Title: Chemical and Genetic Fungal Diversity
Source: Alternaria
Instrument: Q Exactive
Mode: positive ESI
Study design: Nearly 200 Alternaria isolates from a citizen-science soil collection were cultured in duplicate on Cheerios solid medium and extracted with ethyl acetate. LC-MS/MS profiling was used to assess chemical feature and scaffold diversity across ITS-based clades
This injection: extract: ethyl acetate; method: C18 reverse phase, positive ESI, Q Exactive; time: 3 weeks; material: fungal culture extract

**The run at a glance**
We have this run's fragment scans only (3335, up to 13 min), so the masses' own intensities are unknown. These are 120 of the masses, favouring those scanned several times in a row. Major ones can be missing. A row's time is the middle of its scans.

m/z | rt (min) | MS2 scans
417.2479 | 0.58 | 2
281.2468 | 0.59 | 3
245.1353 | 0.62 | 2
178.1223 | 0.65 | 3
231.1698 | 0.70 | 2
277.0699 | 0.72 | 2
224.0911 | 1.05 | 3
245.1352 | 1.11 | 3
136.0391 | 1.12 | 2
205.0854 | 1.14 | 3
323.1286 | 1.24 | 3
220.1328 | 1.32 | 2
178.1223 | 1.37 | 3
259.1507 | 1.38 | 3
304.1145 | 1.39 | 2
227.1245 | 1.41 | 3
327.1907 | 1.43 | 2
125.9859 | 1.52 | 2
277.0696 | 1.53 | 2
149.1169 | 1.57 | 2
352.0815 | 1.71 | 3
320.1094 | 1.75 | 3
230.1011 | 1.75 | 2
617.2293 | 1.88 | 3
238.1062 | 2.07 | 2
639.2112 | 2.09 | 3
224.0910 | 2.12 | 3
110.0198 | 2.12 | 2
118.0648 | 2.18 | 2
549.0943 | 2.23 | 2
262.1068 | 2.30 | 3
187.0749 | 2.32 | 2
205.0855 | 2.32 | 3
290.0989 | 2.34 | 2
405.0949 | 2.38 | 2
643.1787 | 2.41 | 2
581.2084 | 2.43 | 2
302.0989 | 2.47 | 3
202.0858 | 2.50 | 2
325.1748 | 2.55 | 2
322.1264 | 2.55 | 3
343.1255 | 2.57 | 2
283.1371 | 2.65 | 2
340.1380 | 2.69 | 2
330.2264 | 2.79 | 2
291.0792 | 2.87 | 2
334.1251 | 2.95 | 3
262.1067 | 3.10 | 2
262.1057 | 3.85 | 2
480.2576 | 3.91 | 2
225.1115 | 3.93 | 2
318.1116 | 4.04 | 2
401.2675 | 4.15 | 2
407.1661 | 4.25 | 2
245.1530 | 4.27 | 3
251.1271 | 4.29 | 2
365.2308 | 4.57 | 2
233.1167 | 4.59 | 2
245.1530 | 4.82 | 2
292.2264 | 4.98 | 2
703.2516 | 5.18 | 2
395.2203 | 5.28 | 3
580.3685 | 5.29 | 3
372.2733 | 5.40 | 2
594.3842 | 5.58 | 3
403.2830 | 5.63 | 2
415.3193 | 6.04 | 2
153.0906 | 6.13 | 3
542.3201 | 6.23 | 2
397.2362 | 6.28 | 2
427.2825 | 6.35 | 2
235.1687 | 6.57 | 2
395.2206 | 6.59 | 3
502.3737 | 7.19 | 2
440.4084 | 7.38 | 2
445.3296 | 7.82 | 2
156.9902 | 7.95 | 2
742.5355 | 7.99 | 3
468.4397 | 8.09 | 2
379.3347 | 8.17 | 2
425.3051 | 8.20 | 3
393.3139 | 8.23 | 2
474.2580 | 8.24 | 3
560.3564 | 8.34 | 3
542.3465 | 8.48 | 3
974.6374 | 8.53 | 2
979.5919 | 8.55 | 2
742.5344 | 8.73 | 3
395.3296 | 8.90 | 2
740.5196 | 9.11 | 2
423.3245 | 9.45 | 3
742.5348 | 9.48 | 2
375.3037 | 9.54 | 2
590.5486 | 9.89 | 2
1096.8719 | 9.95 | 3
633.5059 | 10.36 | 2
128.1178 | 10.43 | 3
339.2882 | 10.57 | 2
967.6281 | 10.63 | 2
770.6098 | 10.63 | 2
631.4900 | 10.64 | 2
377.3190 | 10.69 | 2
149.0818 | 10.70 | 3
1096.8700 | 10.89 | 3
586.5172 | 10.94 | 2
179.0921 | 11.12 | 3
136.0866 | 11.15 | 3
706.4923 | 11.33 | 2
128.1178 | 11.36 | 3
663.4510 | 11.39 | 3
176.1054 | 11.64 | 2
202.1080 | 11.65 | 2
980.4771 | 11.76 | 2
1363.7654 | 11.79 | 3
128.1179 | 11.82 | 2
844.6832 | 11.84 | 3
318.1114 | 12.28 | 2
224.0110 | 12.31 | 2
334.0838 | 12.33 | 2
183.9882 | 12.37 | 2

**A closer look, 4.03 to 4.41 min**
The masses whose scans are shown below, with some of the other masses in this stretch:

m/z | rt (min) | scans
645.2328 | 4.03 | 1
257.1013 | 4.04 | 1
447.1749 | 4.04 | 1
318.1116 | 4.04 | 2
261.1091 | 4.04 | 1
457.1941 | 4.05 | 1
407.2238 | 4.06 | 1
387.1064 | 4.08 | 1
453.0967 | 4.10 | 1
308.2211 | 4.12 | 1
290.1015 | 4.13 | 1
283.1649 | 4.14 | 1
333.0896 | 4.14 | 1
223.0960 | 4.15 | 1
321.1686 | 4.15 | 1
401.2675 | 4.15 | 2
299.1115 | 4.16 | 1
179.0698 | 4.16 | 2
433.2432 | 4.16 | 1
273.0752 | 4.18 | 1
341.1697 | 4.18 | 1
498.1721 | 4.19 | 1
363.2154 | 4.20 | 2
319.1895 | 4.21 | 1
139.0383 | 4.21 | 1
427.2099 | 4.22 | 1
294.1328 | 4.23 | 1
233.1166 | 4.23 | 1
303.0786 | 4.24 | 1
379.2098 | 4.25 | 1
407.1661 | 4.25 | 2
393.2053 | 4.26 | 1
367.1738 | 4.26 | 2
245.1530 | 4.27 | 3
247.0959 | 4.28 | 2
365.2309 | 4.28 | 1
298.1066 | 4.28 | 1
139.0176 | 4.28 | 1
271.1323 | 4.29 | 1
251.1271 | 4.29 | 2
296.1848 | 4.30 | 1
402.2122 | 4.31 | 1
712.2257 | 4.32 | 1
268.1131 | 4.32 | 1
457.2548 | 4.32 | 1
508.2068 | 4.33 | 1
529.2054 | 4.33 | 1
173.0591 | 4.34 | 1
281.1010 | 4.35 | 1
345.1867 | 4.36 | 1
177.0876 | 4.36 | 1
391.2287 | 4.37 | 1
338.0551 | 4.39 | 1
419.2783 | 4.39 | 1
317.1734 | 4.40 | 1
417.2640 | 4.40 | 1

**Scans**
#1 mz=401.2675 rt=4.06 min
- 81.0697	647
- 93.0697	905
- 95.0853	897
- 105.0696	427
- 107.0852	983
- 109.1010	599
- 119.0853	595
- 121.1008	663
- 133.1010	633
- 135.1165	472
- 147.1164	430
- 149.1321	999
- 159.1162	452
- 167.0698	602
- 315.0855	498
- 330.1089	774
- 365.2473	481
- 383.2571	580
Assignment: The ion is C25H37O4+.
Annotated peaks: m/z 383.2571 C25H35O3+ loss of H2O; m/z 365.2473 C25H33O2+ loss of 2 H2O; m/z 167.0698 C9H11O3+; m/z 159.1162 C12H15+; m/z 149.1321 C11H17+; m/z 147.1164 C11H15+; m/z 135.1165 C10H15+; m/z 133.1010 C10H13+; m/z 121.1008 C9H13+; m/z 119.0853 C9H11+; m/z 109.1010 C8H13+; m/z 107.0852 C8H11+; m/z 105.0696 C8H9+; m/z 95.0853 C7H11+; m/z 93.0697 C7H9+; m/z 81.0697 C6H9+

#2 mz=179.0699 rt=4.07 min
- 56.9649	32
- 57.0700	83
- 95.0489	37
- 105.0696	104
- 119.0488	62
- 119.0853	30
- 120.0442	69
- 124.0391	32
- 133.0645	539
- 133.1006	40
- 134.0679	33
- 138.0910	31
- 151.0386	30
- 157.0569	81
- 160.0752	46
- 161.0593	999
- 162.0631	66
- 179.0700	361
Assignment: The ion is C10H11O3+.
Annotated peaks: m/z 179.0700 C10H11O3+ (precursor); m/z 161.0593 C10H9O2+ loss of H2O; m/z 133.0645 C9H9O+ loss of CH2O2; m/z 119.0488 C8H7O+ loss of C2H4O2; m/z 105.0696 C8H9+ loss of C2H2O3

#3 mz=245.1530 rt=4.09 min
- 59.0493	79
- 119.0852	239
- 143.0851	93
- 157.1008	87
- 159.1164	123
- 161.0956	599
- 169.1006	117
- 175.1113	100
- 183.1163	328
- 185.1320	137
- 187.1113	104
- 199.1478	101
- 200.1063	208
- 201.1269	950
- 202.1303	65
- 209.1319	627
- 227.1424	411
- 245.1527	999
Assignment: The ion is C16H21O2+.
Annotated peaks: m/z 245.1527 C16H21O2+ (precursor); m/z 227.1424 C16H19O+ loss of H2O; m/z 209.1319 C16H17+ loss of 2 H2O; m/z 201.1269 C14H17O+ loss of C2H4O; m/z 199.1478 C15H19+ loss of CH2O2; m/z 187.1113 C13H15O+ loss of C3H6O; m/z 185.1320 C14H17+ loss of C2H4O2; m/z 183.1163 C14H15+ loss of C2H6O2; m/z 175.1113 C12H15O+ loss of C4H6O; m/z 169.1006 C13H13+ loss of C3H8O2; m/z 161.0956 C11H13O+ loss of C5H8O; m/z 159.1164 C12H15+ loss of C4H6O2; m/z 157.1008 C12H13+ loss of C4H8O2; m/z 143.0851 C11H11+; m/z 119.0852 C9H11+; m/z 59.0493 C3H7O+

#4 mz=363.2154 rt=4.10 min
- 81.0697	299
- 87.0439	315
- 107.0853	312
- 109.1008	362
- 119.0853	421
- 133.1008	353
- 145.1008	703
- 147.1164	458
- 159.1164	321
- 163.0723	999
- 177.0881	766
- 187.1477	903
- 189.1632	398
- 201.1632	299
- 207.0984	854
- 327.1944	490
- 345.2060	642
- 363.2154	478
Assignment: Ion C21H31O5+, likely [M+H]+ of C21H30O5; structure open.
Annotated peaks: m/z 363.2154 C21H31O5+ (precursor); m/z 345.2060 C21H29O4+ loss of H2O; m/z 327.1944 C21H27O3+ loss of 2 H2O; m/z 201.1632 C15H21+; m/z 189.1632 C14H21+; m/z 187.1477 C14H19+; m/z 159.1164 C12H15+; m/z 147.1164 C11H15+; m/z 145.1008 C11H13+; m/z 133.1008 C10H13+; m/z 119.0853 C9H11+; m/z 109.1008 C8H13+; m/z 107.0853 C8H11+; m/z 87.0439 C4H7O2+; m/z 81.0697 C6H9+

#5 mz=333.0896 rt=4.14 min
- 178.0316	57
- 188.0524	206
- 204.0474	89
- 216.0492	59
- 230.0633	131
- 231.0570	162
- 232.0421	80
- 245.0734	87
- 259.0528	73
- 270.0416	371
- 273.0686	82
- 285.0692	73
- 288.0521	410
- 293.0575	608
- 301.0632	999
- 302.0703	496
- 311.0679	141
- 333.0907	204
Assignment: Ion C16H17N2O4S+, likely [M+H]+ of C16H16N2O4S; structure open.
Annotated peaks: m/z 333.0907 C16H17N2O4S+ (precursor); m/z 302.0703 C15H14N2O3S+•; m/z 301.0632 C15H13N2O3S+ loss of CH4O; m/z 293.0575 C13H13N2O4S+ loss of C3H4; m/z 285.0692 C15H13N2O2S+ loss of CH4O2; m/z 273.0686 C14H13N2O2S+ loss of C2H4O2; m/z 259.0528 C13H11N2O2S+ loss of C3H6O2; m/z 245.0734 C13H13N2OS+ loss of C3H4O3; m/z 232.0421 C12H10NO2S+; m/z 230.0633 C13H12NOS+; m/z 204.0474 C11H10NOS+; m/z 188.0524 C11H10NS+; m/z 178.0316 C9H8NOS+

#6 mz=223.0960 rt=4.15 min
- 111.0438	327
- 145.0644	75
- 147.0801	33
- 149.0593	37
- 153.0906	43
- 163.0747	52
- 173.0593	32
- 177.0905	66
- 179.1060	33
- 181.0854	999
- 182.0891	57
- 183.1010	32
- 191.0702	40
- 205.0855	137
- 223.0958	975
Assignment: The ion is C12H15O4+.
Annotated peaks: m/z 223.0958 C12H15O4+ (precursor); m/z 205.0855 C12H13O3+ loss of H2O; m/z 191.0702 C11H11O3+ loss of CH4O; m/z 181.0854 C10H13O3+ loss of C2H2O; m/z 177.0905 C11H13O2+ loss of CH2O2; m/z 163.0747 C10H11O2+ loss of C2H4O2; m/z 153.0906 C9H13O2+ loss of C3H2O2; m/z 145.0644 C10H9O+ loss of C2H6O3; m/z 111.0438 C6H7O2+

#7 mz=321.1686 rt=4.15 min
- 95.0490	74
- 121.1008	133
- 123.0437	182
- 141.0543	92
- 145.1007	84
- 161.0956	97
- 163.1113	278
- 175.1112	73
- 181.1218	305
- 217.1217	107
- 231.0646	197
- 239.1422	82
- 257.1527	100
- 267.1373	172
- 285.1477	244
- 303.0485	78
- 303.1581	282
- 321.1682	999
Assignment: Ion C18H25O5+, likely [M+H]+ of C18H24O5; structure open.
Possible structures for C18H24O5 [M+H]+ (probability): CC12CCC3C(CCC4(O)C(O)C(=O)C=CC34O)C1CCC2=O 0.04; Tricycloalternarene L, CC(CCC(=O)O)C1=CCC2(C)OC3=C(CC12)C(=O)CCC3O 0.03; Tricycloalternarene a, CC(CCC(=O)O)C1=CCC2(C)OC3=C(CC12)C(=O)C(O)CC3 0.03; something else 0.90
Annotated peaks: m/z 321.1682 C18H25O5+ (precursor); m/z 303.1581 C18H23O4+ loss of H2O; m/z 285.1477 C18H21O3+ loss of 2 H2O; m/z 267.1373 C18H19O2+ loss of 3 H2O; m/z 257.1527 C17H21O2+ loss of CH2O2 + H2O; m/z 239.1422 C17H19O+; m/z 217.1217 C14H17O2+; m/z 181.1218 C11H17O2+; m/z 175.1112 C12H15O+; m/z 163.1113 C11H15O+; m/z 161.0956 C11H13O+; m/z 145.1007 C11H13+; m/z 141.0543 C7H9O3+; m/z 123.0437 C7H7O2+; m/z 121.1008 C9H13+; m/z 95.0490 C6H7O+

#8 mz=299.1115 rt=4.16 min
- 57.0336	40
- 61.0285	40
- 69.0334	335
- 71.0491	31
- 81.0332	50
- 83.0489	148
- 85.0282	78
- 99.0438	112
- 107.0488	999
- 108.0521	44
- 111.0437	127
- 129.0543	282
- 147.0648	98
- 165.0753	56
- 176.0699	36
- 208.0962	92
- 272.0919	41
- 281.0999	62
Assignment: Ion C14H19O7+, likely [M+H]+ of C14H18O7; structure open.
Annotated peaks: m/z 165.0753 C6H13O5+; m/z 147.0648 C6H11O4+; m/z 129.0543 C6H9O3+; m/z 111.0437 C6H7O2+; m/z 107.0488 C7H7O+; m/z 99.0438 C5H7O2+; m/z 85.0282 C4H5O2+; m/z 83.0489 C5H7O+; m/z 81.0332 C5H5O+; m/z 69.0334 C4H5O+; m/z 57.0336 C3H5O+

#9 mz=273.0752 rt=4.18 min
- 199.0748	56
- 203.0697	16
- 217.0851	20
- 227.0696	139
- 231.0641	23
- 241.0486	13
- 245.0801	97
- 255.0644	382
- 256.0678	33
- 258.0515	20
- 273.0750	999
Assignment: The ion is C15H13O5+.
Annotated peaks: m/z 273.0750 C15H13O5+ (precursor); m/z 255.0644 C15H11O4+ loss of H2O; m/z 245.0801 C14H13O4+ loss of CO; m/z 231.0641 C13H11O4+ loss of C2H2O; m/z 227.0696 C14H11O3+ loss of CH2O2; m/z 217.0851 C13H13O3+ loss of C2O2; m/z 203.0697 C12H11O3+ loss of C3H2O2; m/z 199.0748 C13H11O2+ loss of C2H2O3

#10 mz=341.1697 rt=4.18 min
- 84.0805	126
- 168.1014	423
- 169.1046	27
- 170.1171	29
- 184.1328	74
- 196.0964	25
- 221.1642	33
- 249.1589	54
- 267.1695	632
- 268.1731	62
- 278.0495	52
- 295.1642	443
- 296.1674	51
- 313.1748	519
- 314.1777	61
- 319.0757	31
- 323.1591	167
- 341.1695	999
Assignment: Ion C16H25N2O6+, likely [M+H]+ of C16H24N2O6; structure open.
Annotated peaks: m/z 341.1695 C16H25N2O6+ (precursor); m/z 323.1591 C16H23N2O5+ loss of H2O; m/z 313.1748 C15H25N2O5+ loss of CO; m/z 295.1642 C15H23N2O4+ loss of CH2O2; m/z 267.1695 C14H23N2O3+ loss of C2H2O3; m/z 249.1589 C14H21N2O2+ loss of C2H4O4; m/z 221.1642 C13H21N2O+; m/z 184.1328 C10H18NO2+; m/z 170.1171 C9H16NO2+; m/z 168.1014 C9H14NO2+; m/z 84.0805 C5H10N+

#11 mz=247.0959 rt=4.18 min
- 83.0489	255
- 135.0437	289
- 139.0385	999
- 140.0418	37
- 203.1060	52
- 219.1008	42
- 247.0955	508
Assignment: The ion is C14H15O4+.
Possible structures (probability): COc1cc(-c2c(C)cccc2O)oc(=O)c1C as [M+H]+ (in silico) 0.07; Infectopyrone, COc1cc(C(C)=CC(C)=CC(=O)O)oc(=O)c1C as [M+H-H2O]+ 0.06; COc1cc(=O)oc(C=CC=CC=CC=O)c1C as [M+H]+ (in silico) 0.03; something else 0.84
Annotated peaks: m/z 247.0955 C14H15O4+ (precursor); m/z 219.1008 C13H15O3+ loss of CO; m/z 203.1060 C13H15O2+ loss of CO2; m/z 139.0385 C7H7O3+; m/z 135.0437 C8H7O2+; m/z 83.0489 C5H7O+

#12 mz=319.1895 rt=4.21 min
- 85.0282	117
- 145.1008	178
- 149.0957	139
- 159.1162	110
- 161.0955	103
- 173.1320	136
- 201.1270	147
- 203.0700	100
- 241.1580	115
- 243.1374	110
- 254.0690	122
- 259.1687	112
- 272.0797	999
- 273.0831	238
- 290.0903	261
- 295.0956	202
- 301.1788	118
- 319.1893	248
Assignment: Best ion formula, uncertain: C19H27O4+. Much of the strong signal is not assigned to this ion.

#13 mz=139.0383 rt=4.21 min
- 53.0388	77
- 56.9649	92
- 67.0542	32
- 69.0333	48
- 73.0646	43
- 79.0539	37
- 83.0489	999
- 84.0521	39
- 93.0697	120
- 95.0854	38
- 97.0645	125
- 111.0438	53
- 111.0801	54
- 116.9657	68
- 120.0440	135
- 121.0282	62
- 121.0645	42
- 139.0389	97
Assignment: The ion is C7H7O3+. Possibly formed in the source.
Annotated peaks: m/z 139.0389 C7H7O3+ (precursor); m/z 121.0282 C7H5O2+ loss of H2O; m/z 111.0438 C6H7O2+ loss of CO; m/z 83.0489 C5H7O+ loss of C2O2; m/z 69.0333 C4H5O+ loss of C3H2O2; m/z 53.0388 C4H5+ loss of C3H2O3

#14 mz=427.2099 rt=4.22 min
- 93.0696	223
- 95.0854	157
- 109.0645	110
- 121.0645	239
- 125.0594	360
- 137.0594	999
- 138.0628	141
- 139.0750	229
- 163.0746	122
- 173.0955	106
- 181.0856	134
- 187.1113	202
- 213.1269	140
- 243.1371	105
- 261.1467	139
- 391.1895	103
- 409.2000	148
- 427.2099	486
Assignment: The ion is C25H31O6+.
Annotated peaks: m/z 427.2099 C25H31O6+ (precursor); m/z 409.2000 C25H29O5+ loss of H2O; m/z 391.1895 C25H27O4+ loss of 2 H2O; m/z 243.1371 C16H19O2+; m/z 213.1269 C15H17O+; m/z 187.1113 C13H15O+; m/z 181.0856 C10H13O3+; m/z 173.0955 C12H13O+; m/z 163.0746 C10H11O2+; m/z 139.0750 C8H11O2+; m/z 137.0594 C8H9O2+; m/z 125.0594 C7H9O2+; m/z 121.0645 C8H9O+; m/z 109.0645 C7H9O+; m/z 95.0854 C7H11+; m/z 93.0696 C7H9+

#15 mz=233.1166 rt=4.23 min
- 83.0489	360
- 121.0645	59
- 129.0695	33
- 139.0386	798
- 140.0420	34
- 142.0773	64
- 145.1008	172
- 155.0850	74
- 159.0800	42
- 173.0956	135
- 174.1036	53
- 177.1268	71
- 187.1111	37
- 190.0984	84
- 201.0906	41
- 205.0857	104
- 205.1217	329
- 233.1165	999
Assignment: The ion is C14H17O3+.
Annotated peaks: m/z 233.1165 C14H17O3+ (precursor); m/z 205.1217 C13H17O2+ loss of CO; m/z 205.0857 C12H13O3+ loss of C2H4; m/z 201.0906 C13H13O2+ loss of CH4O; m/z 190.0984 C12H14O2+•; m/z 187.1111 C13H15O+ loss of CH2O2; m/z 177.1268 C12H17O+ loss of C2O2; m/z 173.0956 C12H13O+ loss of C2H4O2; m/z 159.0800 C11H11O+ loss of C3H6O2; m/z 155.0850 C12H11+ loss of C2H6O3; m/z 145.1008 C11H13+ loss of C3H4O3; m/z 139.0386 C7H7O3+ loss of C7H10; m/z 129.0695 C10H9+; m/z 121.0645 C8H9O+; m/z 83.0489 C5H7O+

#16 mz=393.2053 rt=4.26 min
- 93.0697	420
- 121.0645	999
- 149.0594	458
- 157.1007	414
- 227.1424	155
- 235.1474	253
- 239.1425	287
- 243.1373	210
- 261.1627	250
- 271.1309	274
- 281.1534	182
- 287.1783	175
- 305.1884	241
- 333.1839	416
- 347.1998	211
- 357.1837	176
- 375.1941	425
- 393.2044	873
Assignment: The ion is C25H29O4+.
Annotated peaks: m/z 393.2044 C25H29O4+ (precursor); m/z 375.1941 C25H27O3+ loss of H2O; m/z 357.1837 C25H25O2+ loss of 2 H2O; m/z 347.1998 C24H27O2+ loss of CH2O2; m/z 333.1839 C23H25O2+ loss of C2H4O2; m/z 305.1884 C22H25O+ loss of C3H4O3; m/z 287.1783 C22H23+; m/z 281.1534 C19H21O2+; m/z 261.1627 C20H21+; m/z 243.1373 C16H19O2+; m/z 239.1425 C17H19O+; m/z 235.1474 C18H19+; m/z 227.1424 C16H19O+; m/z 157.1007 C12H13+; m/z 149.0594 C9H9O2+; m/z 121.0645 C8H9O+; m/z 93.0697 C7H9+

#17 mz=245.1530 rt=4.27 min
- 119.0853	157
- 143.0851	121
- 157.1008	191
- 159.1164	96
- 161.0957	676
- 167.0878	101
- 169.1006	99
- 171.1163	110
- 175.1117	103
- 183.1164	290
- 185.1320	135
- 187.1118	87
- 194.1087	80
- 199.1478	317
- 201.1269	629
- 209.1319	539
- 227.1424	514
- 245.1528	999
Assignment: The ion is best explained as C16H21O2+.
Annotated peaks: m/z 245.1528 C16H21O2+ (precursor); m/z 227.1424 C16H19O+ loss of H2O; m/z 209.1319 C16H17+ loss of 2 H2O; m/z 201.1269 C14H17O+ loss of C2H4O; m/z 199.1478 C15H19+ loss of CH2O2; m/z 194.1087 C15H14+•; m/z 187.1118 C13H15O+ loss of C3H6O; m/z 185.1320 C14H17+ loss of C2H4O2; m/z 183.1164 C14H15+ loss of C2H6O2; m/z 175.1117 C12H15O+ loss of C4H6O; m/z 171.1163 C13H15+ loss of C3H6O2; m/z 169.1006 C13H13+ loss of C3H8O2; m/z 161.0957 C11H13O+ loss of C5H8O; m/z 159.1164 C12H15+ loss of C4H6O2; m/z 157.1008 C12H13+ loss of C4H8O2; m/z 143.0851 C11H11+; m/z 119.0853 C9H11+

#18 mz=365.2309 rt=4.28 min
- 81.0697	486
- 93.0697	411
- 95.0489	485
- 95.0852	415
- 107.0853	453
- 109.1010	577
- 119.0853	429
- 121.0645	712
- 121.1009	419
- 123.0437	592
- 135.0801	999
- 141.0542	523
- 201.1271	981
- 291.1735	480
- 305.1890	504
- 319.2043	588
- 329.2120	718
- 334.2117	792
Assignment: Ion C21H33O5+, likely [M+H]+ of C21H32O5; structure open. Likely class: Prenol lipids.
Annotated peaks: m/z 201.1271 C14H17O+; m/z 141.0542 C7H9O3+; m/z 135.0801 C9H11O+; m/z 123.0437 C7H7O2+; m/z 121.1009 C9H13+; m/z 121.0645 C8H9O+; m/z 119.0853 C9H11+; m/z 109.1010 C8H13+; m/z 107.0853 C8H11+; m/z 95.0852 C7H11+; m/z 95.0489 C6H7O+; m/z 93.0697 C7H9+; m/z 81.0697 C6H9+

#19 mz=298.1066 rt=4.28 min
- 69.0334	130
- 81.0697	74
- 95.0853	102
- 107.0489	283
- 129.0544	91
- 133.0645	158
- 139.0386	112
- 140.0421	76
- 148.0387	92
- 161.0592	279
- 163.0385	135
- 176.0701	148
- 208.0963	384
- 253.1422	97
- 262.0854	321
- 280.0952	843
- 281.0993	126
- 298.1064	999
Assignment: Ion C17H16NO4+, likely [M+H]+ of C17H15NO4; structure open.
Annotated peaks: m/z 298.1064 C17H16NO4+ (precursor); m/z 280.0952 C17H14NO3+ loss of H2O; m/z 262.0854 C17H12NO2+ loss of 2 H2O; m/z 176.0701 C10H10NO2+; m/z 163.0385 C9H7O3+; m/z 161.0592 C10H9O2+; m/z 148.0387 C8H6NO2+; m/z 139.0386 C7H7O3+; m/z 133.0645 C9H9O+; m/z 129.0544 C6H9O3+; m/z 107.0489 C7H7O+; m/z 95.0853 C7H11+; m/z 81.0697 C6H9+; m/z 69.0334 C4H5O+

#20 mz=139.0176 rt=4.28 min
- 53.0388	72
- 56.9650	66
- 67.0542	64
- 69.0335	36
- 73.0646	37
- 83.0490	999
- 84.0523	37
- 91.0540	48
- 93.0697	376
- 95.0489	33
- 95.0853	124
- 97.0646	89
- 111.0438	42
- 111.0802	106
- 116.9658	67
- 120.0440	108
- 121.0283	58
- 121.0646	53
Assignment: Reads as calcium adduct ion (CaC4H7N2O+). This scan alone may not settle the call.

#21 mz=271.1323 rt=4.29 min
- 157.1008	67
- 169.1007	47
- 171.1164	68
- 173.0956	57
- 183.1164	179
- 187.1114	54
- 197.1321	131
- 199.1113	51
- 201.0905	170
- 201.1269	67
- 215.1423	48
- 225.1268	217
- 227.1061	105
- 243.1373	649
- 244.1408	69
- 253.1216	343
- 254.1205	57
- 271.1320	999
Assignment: The ion is C17H19O3+.
Annotated peaks: m/z 271.1320 C17H19O3+ (precursor); m/z 253.1216 C17H17O2+ loss of H2O; m/z 243.1373 C16H19O2+ loss of CO; m/z 227.1061 C15H15O2+ loss of C2H4O; m/z 225.1268 C16H17O+ loss of CH2O2; m/z 215.1423 C15H19O+ loss of C2O2; m/z 201.1269 C14H17O+ loss of C3H2O2; m/z 201.0905 C13H13O2+ loss of C4H6O; m/z 199.1113 C14H15O+ loss of C3H4O2; m/z 197.1321 C15H17+ loss of C2H2O3; m/z 187.1114 C13H15O+ loss of C4H4O2; m/z 183.1164 C14H15+ loss of C3H4O3; m/z 173.0956 C12H13O+ loss of C5H6O2; m/z 171.1164 C13H15+; m/z 169.1007 C13H13+; m/z 157.1008 C12H13+

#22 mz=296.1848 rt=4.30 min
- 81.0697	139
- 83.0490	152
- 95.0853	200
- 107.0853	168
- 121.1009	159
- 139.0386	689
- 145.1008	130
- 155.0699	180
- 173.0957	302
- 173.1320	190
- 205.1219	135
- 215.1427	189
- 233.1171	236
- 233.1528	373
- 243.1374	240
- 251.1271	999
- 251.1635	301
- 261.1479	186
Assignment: Ion C16H26NO4+, likely [M+NH4]+ of C16H22O4; structure open.
Possible structures for C16H22O4 [M+NH4]+ (probability): CC(C)C1=CC2OOC1C1C2OC(=O)C12CCCCC2 0.07; Coibanol A, C=C(C)C1CCC2(C)OC3=C(CC12)C(=O)C(O)CC3O 0.03; something else 0.90
Annotated peaks: m/z 261.1479 C16H21O3+ loss of H2O + NH3; m/z 251.1635 C15H23O3+ loss of CH3NO; m/z 251.1271 C14H19O4+ loss of C2H7N; m/z 243.1374 C16H19O2+ loss of 2 H2O + NH3; m/z 233.1528 C15H21O2+ loss of CH5NO2; m/z 233.1171 C14H17O3+; m/z 215.1427 C15H19O+; m/z 205.1219 C13H17O2+ loss of C3H9NO2; m/z 173.1320 C13H17+; m/z 155.0699 C8H11O3+; m/z 145.1008 C11H13+; m/z 139.0386 C7H7O3+; m/z 121.1009 C9H13+; m/z 107.0853 C8H11+; m/z 95.0853 C7H11+; m/z 83.0490 C5H7O+; m/z 81.0697 C6H9+

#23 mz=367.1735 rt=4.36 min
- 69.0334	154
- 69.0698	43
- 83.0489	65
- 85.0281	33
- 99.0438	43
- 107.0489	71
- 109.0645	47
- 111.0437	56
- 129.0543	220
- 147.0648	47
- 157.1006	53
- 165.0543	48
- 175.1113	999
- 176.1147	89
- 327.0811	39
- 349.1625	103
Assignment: The ion is C19H27O7+.
Annotated peaks: m/z 349.1625 C19H25O6+ loss of H2O; m/z 175.1113 C12H15O+; m/z 165.0543 C9H9O3+; m/z 157.1006 C12H13+; m/z 147.0648 C6H11O4+; m/z 129.0543 C6H9O3+; m/z 111.0437 C6H7O2+; m/z 109.0645 C7H9O+; m/z 107.0489 C7H7O+; m/z 99.0438 C5H7O2+; m/z 83.0489 C5H7O+; m/z 69.0698 C5H9+; m/z 69.0334 C4H5O+

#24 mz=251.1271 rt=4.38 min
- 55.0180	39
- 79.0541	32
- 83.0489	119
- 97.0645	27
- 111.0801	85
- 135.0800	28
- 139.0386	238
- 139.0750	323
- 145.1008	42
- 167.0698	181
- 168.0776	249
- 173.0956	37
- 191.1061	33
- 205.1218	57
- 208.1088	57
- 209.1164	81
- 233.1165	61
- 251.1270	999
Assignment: Ion C14H19O4+, likely [M+H]+ of C14H18O4; structure open.
Annotated peaks: m/z 251.1270 C14H19O4+ (precursor); m/z 233.1165 C14H17O3+ loss of H2O; m/z 209.1164 C12H17O3+ loss of C2H2O; m/z 208.1088 C12H16O3+•; m/z 205.1218 C13H17O2+ loss of CH2O2; m/z 191.1061 C12H15O2+ loss of C2H4O2; m/z 173.0956 C12H13O+ loss of C2H6O3; m/z 168.0776 C9H12O3+•; m/z 167.0698 C9H11O3+ loss of C5H8O; m/z 145.1008 C11H13+; m/z 139.0750 C8H11O2+; m/z 139.0386 C7H7O3+; m/z 135.0800 C9H11O+; m/z 111.0801 C7H11O+; m/z 97.0645 C6H9O+; m/z 83.0489 C5H7O+; m/z 79.0541 C6H7+; m/z 55.0180 C3H3O+

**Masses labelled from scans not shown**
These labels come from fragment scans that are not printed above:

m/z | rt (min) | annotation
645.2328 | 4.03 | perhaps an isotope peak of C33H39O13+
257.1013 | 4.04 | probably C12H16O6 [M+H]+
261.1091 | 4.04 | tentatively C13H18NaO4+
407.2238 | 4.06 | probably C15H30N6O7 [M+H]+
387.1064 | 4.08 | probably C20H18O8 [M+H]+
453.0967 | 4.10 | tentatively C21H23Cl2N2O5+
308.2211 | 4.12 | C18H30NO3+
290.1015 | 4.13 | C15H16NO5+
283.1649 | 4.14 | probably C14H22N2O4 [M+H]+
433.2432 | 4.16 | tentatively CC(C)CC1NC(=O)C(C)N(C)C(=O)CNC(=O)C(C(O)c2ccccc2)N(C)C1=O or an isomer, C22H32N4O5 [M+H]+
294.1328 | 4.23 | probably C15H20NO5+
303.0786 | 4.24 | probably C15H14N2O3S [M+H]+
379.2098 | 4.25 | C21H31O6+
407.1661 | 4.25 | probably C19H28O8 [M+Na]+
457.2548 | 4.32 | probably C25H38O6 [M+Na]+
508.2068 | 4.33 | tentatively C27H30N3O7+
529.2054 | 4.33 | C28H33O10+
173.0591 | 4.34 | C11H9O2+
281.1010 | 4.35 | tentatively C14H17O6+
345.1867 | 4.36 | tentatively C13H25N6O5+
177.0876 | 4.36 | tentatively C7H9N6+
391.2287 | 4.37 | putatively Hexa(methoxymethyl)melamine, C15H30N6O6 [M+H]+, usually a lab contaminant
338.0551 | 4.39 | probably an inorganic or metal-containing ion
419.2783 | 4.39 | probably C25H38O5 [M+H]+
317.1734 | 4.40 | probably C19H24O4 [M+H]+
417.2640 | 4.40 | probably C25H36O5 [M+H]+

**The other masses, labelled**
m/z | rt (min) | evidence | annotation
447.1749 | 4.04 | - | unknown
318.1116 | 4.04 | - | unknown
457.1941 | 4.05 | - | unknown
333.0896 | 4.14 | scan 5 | probably C16H16N2O4S [M+H]+
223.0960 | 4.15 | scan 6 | C12H15O4+
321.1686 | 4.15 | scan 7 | probably C18H24O5 [M+H]+
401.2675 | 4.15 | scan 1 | C25H37O4+
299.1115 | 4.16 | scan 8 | probably C14H18O7 [M+H]+
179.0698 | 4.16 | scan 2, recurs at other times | C10H11O3+ (perhaps background, or a peak's tail)
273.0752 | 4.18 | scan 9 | C15H13O5+
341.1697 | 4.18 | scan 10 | probably C16H24N2O6 [M+H]+
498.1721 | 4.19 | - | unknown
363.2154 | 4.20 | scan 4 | probably C21H30O5 [M+H]+
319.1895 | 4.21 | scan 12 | tentatively C19H27O4+ (the spectrum may be mixed)
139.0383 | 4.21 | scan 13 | C7H7O3+
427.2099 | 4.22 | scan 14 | C25H31O6+
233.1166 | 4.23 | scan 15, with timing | probably [M+H-H2O]+ of the molecule that gives 251.1271 (C14H18O4)
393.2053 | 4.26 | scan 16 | C25H29O4+
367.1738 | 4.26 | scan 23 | C19H27O7+
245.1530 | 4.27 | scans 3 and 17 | C16H21O2+
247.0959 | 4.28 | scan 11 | C14H15O4+
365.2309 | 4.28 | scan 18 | probably C21H32O5 [M+H]+
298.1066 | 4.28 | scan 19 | probably C17H15NO4 [M+H]+
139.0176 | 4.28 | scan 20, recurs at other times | probably a calcium adduct ion (perhaps background, or a peak's tail)
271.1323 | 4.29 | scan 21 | C17H19O3+
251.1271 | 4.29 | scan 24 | probably C14H18O4 [M+H]+
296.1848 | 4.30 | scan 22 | probably C16H22O4 [M+NH4]+
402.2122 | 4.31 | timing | probably [M+NH4]+ of the molecule that gives 407.1661 (C19H28O8)
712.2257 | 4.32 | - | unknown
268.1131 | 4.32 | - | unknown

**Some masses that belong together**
- At 4.25 min, 2 masses probably come from one molecule, C19H28O8: 407.1661 [M+Na]+ and 402.2122 [M+NH4]+.
- At 4.29 min, 2 masses probably come from one molecule, C14H18O4: 251.1271 [M+H]+ and 233.1166 [M+H-H2O]+.